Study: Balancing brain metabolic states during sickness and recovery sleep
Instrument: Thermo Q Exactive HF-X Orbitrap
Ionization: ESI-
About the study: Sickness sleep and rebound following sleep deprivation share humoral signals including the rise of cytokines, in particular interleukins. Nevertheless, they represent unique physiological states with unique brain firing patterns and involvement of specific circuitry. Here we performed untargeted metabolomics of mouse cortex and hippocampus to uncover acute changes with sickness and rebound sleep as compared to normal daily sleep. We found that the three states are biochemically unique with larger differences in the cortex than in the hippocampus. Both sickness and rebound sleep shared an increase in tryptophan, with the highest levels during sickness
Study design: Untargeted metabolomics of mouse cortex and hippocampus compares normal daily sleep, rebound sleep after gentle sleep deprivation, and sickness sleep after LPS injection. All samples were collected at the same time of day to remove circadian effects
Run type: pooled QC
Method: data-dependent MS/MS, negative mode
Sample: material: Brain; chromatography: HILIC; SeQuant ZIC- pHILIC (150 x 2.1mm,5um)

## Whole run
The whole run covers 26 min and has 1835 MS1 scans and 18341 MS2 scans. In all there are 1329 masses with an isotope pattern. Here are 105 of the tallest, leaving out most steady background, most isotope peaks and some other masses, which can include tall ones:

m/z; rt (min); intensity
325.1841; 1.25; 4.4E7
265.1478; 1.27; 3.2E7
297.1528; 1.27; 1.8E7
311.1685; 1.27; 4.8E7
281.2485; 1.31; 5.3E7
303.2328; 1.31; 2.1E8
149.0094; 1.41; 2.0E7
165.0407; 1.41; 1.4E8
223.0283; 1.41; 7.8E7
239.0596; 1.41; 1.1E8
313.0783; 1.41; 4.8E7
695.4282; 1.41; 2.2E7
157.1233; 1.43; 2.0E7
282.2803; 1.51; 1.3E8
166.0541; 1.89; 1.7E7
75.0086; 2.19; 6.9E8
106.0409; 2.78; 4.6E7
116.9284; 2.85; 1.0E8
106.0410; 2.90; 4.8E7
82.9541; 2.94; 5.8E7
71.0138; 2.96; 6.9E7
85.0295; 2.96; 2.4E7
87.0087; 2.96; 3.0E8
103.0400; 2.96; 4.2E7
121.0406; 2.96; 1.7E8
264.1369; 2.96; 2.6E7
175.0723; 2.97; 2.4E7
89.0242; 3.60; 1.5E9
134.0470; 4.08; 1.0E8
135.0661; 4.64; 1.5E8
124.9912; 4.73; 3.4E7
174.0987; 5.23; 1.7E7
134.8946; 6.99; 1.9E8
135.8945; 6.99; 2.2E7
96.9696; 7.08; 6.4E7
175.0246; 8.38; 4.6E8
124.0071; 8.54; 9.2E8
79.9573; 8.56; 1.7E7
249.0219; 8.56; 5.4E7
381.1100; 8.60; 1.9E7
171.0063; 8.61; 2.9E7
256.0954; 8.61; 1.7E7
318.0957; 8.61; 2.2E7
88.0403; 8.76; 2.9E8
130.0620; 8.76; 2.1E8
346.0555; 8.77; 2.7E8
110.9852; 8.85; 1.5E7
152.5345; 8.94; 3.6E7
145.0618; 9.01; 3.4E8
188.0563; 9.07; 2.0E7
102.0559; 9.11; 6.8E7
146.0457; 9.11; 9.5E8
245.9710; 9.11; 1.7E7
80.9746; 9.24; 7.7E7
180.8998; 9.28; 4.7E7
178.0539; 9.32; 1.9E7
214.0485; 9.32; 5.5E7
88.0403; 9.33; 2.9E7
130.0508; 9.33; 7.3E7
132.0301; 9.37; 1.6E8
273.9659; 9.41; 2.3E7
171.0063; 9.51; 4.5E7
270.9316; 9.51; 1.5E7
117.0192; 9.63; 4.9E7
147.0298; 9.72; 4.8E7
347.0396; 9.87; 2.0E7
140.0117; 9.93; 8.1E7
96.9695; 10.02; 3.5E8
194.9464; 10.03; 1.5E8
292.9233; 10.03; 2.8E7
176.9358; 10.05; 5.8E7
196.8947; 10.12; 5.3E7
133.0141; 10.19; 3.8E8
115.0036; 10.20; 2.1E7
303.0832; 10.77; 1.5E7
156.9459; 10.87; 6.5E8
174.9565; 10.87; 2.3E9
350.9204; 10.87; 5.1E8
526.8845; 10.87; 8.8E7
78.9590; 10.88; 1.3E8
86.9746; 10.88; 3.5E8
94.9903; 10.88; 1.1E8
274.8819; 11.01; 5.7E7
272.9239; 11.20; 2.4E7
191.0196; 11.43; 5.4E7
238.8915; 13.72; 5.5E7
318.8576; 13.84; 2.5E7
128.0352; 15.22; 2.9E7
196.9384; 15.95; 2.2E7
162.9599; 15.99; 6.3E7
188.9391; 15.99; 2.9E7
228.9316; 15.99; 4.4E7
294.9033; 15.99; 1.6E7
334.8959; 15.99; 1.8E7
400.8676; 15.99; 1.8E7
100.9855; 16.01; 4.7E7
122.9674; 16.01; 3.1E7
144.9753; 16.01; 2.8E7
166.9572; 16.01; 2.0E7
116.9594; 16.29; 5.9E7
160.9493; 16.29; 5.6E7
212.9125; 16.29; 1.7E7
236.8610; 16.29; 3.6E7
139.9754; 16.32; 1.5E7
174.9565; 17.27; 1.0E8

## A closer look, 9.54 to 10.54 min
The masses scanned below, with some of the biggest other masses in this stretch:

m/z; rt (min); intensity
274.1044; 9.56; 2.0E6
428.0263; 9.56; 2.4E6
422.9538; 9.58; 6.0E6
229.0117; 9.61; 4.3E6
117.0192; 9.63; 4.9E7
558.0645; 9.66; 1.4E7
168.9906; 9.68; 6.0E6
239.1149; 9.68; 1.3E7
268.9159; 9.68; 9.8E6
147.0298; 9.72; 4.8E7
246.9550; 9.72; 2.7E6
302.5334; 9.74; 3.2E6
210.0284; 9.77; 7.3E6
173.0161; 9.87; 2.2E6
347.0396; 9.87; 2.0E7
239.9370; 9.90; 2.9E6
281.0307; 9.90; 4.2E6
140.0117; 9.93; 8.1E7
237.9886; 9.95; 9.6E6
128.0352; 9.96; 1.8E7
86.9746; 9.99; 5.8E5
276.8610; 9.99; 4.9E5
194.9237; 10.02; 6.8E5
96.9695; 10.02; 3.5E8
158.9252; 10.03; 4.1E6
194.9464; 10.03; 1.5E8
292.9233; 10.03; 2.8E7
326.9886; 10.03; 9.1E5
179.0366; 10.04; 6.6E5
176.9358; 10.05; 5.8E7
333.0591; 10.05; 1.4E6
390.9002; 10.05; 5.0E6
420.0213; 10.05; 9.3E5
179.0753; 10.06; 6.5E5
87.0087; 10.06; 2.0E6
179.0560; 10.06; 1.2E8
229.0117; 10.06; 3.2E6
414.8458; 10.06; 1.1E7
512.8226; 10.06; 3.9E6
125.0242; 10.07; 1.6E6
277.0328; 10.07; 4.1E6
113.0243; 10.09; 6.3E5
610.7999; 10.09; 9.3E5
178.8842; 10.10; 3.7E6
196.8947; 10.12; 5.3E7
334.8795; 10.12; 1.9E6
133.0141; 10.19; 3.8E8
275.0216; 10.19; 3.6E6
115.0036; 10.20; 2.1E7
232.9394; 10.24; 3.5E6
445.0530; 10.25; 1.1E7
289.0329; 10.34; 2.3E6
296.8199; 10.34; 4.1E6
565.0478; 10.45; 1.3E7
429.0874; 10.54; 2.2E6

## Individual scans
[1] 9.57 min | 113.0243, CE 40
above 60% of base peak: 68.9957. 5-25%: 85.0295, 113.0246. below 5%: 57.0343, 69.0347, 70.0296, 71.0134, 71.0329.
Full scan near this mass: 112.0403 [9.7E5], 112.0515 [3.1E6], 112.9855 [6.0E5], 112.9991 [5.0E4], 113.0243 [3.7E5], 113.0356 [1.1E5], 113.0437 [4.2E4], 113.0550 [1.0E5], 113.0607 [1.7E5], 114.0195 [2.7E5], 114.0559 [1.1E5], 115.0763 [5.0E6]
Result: Ion C5H5O3-, likely [M-H]- of C5H6O3; structure open. Some main peaks are unassigned, so the spectrum may be mixed. The spectrum may be mixed.

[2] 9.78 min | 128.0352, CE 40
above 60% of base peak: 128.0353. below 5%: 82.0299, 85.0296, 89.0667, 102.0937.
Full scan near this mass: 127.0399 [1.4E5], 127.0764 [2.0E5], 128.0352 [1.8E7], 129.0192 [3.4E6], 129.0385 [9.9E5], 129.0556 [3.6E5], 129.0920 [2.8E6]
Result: Ion formula C5H6NO3-; adduct and structure open.
Peak formulas, by exact mass: 128.0353 C5H6NO3- (precursor); 85.0296 C4H5O2- loss of HNCO; 82.0299 C4H4NO- loss of CH2O2

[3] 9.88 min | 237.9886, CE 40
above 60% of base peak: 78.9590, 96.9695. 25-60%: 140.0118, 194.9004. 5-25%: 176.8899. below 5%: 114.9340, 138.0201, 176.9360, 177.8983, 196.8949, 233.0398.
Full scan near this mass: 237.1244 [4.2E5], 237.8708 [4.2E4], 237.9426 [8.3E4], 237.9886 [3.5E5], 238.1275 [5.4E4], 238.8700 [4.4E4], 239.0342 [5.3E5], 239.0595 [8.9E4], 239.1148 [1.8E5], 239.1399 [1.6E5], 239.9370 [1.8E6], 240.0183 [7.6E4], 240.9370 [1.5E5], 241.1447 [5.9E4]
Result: Reads as inorganic or metal-containing ion.

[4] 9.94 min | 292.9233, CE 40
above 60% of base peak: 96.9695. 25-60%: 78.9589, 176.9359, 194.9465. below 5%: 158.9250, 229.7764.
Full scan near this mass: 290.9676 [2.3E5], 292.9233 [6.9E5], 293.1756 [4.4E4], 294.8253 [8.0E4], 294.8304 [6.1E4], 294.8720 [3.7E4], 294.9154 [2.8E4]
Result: Reads as inorganic or metal-containing ion.

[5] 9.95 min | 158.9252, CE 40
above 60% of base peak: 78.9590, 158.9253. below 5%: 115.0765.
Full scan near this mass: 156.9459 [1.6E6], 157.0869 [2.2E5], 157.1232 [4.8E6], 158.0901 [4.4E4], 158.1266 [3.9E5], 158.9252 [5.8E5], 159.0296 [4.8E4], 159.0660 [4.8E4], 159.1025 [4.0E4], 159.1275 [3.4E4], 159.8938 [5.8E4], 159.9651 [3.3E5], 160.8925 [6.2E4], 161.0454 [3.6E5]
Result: Reads as inorganic or metal-containing ion.

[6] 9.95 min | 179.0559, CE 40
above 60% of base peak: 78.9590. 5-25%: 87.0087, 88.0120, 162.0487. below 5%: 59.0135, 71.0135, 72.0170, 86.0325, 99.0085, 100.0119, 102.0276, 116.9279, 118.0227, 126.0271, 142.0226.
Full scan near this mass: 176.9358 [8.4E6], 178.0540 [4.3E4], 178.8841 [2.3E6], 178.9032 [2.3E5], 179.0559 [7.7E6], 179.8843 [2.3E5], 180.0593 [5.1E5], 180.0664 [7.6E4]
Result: Ion C6H11O6-, likely [M-H]- of C6H12O6; structure open. Some main peaks are unassigned, so the spectrum may be mixed.

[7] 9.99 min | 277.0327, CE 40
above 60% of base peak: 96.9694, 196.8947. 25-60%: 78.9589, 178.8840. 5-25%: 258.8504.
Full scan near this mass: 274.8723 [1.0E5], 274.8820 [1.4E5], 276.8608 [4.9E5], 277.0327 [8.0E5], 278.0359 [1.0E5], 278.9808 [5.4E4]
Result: Ion formula C6H14O10P-; adduct and structure open. Some main peaks are unassigned, so the spectrum may be mixed.

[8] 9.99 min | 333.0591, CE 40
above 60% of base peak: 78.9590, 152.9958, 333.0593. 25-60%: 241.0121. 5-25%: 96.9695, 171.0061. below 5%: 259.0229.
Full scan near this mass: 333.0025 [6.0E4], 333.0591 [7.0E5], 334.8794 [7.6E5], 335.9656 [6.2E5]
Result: Ion C9H18O11P-, likely [M-H]- of C9H19O11P; structure open. Likely class: Glycerophospholipids.
Possible structures for C9H19O11P [M-H]- (probability): Glycerylphosphoinositol, O=P(O)(OCC(O)CO)OC1C(O)C(O)C(O)C(O)C1O 49%; O=P(O)(OCC(O)CO)OC1OC(CO)C(O)C(O)C1O 7%; O=P(O)(OC(CO)CO)OC1C(O)C(O)C(O)C(O)C1O (in silico) 3%; something else 41%
Peak formulas, by exact mass: 333.0593 C9H18O11P- (precursor); 241.0121 C6H10O8P- loss of C3H8O3; 171.0061 C3H8O6P-; 152.9958 C3H6O5P-; 96.9695 H2O4P-; 78.9590 O3P-

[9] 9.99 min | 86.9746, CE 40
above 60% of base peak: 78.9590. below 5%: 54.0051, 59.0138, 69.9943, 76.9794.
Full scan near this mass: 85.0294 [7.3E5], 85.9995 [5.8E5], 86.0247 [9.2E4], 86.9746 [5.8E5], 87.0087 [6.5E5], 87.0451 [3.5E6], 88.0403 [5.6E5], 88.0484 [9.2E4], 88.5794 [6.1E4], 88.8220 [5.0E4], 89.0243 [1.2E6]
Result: Reads as inorganic or metal-containing ion. The spectrum may be mixed.

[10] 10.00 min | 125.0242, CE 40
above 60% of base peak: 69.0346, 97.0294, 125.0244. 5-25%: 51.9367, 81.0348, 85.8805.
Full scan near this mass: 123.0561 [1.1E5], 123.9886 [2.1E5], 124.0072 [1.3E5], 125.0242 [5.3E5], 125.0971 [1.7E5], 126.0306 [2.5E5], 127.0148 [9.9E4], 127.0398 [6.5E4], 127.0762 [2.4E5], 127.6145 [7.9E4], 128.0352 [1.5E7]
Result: Ion formula C6H5O3-; adduct and structure open. Likely class: Phenols.
Peak formulas, by exact mass: 125.0244 C6H5O3- (precursor); 97.0294 C5H5O2- loss of CO; 81.0348 C5H5O- loss of CO2; 69.0346 C4H5O- loss of C2O2

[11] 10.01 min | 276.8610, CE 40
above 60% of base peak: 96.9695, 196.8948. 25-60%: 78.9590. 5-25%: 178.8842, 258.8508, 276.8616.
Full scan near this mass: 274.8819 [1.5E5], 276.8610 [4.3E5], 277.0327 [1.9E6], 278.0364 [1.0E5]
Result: Reads as inorganic or metal-containing ion. The spectrum may be mixed.

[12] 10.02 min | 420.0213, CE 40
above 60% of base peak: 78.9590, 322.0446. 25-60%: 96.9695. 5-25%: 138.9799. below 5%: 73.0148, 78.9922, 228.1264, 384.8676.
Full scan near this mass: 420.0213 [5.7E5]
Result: Candidate ion formulas, none certain: C9H16N3O12P2-, score 0.46. Precursor loses H3PO4 to 322.0446.

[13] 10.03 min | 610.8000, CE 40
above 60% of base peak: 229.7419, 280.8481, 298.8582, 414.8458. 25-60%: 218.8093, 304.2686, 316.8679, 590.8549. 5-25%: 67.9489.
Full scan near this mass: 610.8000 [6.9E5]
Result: Reads as inorganic or metal-containing ion.

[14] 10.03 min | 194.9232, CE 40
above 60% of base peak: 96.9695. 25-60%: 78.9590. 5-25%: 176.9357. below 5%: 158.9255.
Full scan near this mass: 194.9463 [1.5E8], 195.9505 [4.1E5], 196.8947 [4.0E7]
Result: Reads as inorganic or metal-containing ion. The spectrum may be mixed.

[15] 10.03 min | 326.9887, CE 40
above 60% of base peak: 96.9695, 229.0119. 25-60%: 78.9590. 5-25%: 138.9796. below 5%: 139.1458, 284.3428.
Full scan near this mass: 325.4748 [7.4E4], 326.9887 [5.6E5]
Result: Ion formula C5H13O12P2-; adduct and structure open.
Peak formulas, by exact mass: 229.0119 C5H10O8P- loss of H3PO4; 138.9796 C2H4O5P-; 96.9695 H2O4P-; 78.9590 O3P-

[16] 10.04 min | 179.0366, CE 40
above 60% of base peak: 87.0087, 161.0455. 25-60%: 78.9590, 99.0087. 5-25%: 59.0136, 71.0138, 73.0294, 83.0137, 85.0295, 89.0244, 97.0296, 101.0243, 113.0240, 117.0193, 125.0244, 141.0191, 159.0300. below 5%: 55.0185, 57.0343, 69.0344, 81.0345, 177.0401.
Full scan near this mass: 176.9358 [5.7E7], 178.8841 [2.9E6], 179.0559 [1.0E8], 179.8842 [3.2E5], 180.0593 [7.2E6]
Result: Small ions: 159.0300 C6H7O5-, 125.0244 C6H5O3-, 117.0193 C4H5O4-, 101.0243 C4H5O3-, 99.0087 C4H3O3-, 97.0296 C5H5O2-, 89.0244 C3H5O3-, 87.0087 C3H3O3-, 85.0295 C4H5O2-, 83.0137 C4H3O2-, 73.0294 C3H5O2-, 71.0138 C3H3O2-, 59.0136 C2H3O2-. The spectrum may be mixed.

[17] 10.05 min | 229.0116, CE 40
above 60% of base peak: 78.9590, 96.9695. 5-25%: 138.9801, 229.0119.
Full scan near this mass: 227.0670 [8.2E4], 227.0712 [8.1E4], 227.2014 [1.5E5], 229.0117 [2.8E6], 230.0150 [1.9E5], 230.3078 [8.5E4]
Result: Ion formula C5H10O8P-; adduct and structure open.
Peak formulas, by exact mass: 229.0119 C5H10O8P- (precursor); 138.9801 C2H4O5P- loss of C3H6O3; 96.9695 H2O4P-; 78.9590 O3P-

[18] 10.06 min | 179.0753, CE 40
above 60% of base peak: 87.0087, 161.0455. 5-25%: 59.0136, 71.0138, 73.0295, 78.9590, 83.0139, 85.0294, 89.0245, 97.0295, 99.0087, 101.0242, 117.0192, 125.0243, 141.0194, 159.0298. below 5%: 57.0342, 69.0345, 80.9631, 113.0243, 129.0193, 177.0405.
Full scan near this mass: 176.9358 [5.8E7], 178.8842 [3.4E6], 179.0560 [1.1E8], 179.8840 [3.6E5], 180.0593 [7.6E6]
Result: Small ions: 89.0245 C3H5O3-, 73.0295 C3H5O2-, 59.0136 C2H3O2-. The spectrum may be mixed.

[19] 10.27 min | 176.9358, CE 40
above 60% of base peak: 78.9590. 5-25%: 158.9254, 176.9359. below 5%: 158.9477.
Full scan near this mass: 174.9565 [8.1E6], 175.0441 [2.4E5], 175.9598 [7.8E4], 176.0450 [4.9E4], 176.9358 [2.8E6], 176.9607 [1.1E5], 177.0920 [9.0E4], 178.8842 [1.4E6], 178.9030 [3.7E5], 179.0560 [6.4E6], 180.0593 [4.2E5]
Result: Reads as inorganic or metal-containing ion. A better scan would help confirm this.

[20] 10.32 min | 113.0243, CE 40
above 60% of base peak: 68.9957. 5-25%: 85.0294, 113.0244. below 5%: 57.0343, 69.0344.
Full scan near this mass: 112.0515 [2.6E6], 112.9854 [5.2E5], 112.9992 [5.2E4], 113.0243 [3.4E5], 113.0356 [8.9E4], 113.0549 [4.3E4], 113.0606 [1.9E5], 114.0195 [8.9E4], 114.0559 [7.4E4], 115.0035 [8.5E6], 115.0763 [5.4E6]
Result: Ion C5H5O3-, likely [M-H]- of C5H6O3; structure open. Some main peaks are unassigned, so the spectrum may be mixed. The spectrum may be mixed.

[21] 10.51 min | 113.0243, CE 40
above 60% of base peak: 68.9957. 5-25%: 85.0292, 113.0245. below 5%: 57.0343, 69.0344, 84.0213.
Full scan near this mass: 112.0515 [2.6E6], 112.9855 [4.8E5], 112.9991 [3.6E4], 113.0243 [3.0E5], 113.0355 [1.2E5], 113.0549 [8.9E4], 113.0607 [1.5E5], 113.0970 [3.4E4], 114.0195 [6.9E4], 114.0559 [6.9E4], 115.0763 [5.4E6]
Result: Ion C5H5O3-, likely [M-H]- of C5H6O3; structure open. Some main peaks are unassigned, so the spectrum may be mixed. The spectrum may be mixed.

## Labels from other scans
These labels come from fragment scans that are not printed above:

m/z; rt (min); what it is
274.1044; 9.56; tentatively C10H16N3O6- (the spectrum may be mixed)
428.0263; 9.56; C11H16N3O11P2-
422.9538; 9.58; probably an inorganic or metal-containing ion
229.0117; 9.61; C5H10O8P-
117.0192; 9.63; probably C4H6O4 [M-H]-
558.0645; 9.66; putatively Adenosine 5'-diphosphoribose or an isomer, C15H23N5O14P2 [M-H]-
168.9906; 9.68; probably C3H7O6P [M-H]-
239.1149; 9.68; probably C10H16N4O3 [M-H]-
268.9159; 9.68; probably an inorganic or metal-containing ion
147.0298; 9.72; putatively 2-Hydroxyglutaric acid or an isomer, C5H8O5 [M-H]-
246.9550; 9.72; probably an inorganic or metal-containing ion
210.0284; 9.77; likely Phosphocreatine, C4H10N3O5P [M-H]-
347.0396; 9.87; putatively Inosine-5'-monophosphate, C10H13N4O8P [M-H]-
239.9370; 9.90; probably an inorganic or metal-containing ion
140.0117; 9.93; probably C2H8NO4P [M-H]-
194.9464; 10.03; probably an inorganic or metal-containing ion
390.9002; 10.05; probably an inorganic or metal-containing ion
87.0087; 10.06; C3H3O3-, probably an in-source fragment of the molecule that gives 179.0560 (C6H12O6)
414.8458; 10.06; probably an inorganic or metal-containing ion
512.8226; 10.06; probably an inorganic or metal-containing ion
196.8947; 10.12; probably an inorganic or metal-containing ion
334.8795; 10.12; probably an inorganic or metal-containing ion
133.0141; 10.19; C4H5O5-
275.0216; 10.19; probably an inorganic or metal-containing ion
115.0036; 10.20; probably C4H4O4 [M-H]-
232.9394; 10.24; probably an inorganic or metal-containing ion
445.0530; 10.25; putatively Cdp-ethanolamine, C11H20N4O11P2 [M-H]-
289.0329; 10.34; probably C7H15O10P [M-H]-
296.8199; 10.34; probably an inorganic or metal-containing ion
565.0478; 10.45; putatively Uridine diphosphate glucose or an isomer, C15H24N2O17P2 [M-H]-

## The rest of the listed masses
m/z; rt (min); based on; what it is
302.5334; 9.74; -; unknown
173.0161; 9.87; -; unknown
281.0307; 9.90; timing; probably [2M-H]- of the molecule that gives 140.0117 (C2H8NO4P)
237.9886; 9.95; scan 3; probably an inorganic or metal-containing ion
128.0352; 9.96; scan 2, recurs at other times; C5H6NO3- (perhaps background, or a peak's tail)
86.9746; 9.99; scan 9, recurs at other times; probably an inorganic or metal-containing ion (perhaps background, or a peak's tail)
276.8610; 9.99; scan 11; probably an inorganic or metal-containing ion
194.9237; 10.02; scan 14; probably an inorganic or metal-containing ion
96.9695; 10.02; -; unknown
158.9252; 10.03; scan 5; probably an inorganic or metal-containing ion
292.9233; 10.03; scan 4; probably an inorganic or metal-containing ion
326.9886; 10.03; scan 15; C5H13O12P2-
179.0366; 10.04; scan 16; unknown
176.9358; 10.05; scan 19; probably an inorganic or metal-containing ion
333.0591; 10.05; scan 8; probably C9H19O11P [M-H]-
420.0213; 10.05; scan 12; unknown
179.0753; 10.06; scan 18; unknown
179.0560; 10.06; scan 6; probably C6H12O6 [M-H]- (the spectrum may be mixed)
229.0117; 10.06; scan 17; C5H10O8P-
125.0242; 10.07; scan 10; C6H5O3-
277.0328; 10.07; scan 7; probably C6H14O10P- (the spectrum may be mixed)
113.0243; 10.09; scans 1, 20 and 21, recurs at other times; probably C5H6O3 [M-H]- (the spectrum may be mixed) (perhaps background, or a peak's tail)
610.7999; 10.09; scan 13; probably an inorganic or metal-containing ion
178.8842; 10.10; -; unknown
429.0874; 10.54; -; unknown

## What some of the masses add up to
- At 9.93 min, 2 masses probably come from one molecule, C2H8NO4P: 140.0117 [M-H]- and 281.0307 [2M-H]-.
- At 10.06 min, 2 masses probably come from one molecule, C6H12O6: 179.0560 [M-H]- and 87.0087 fragment.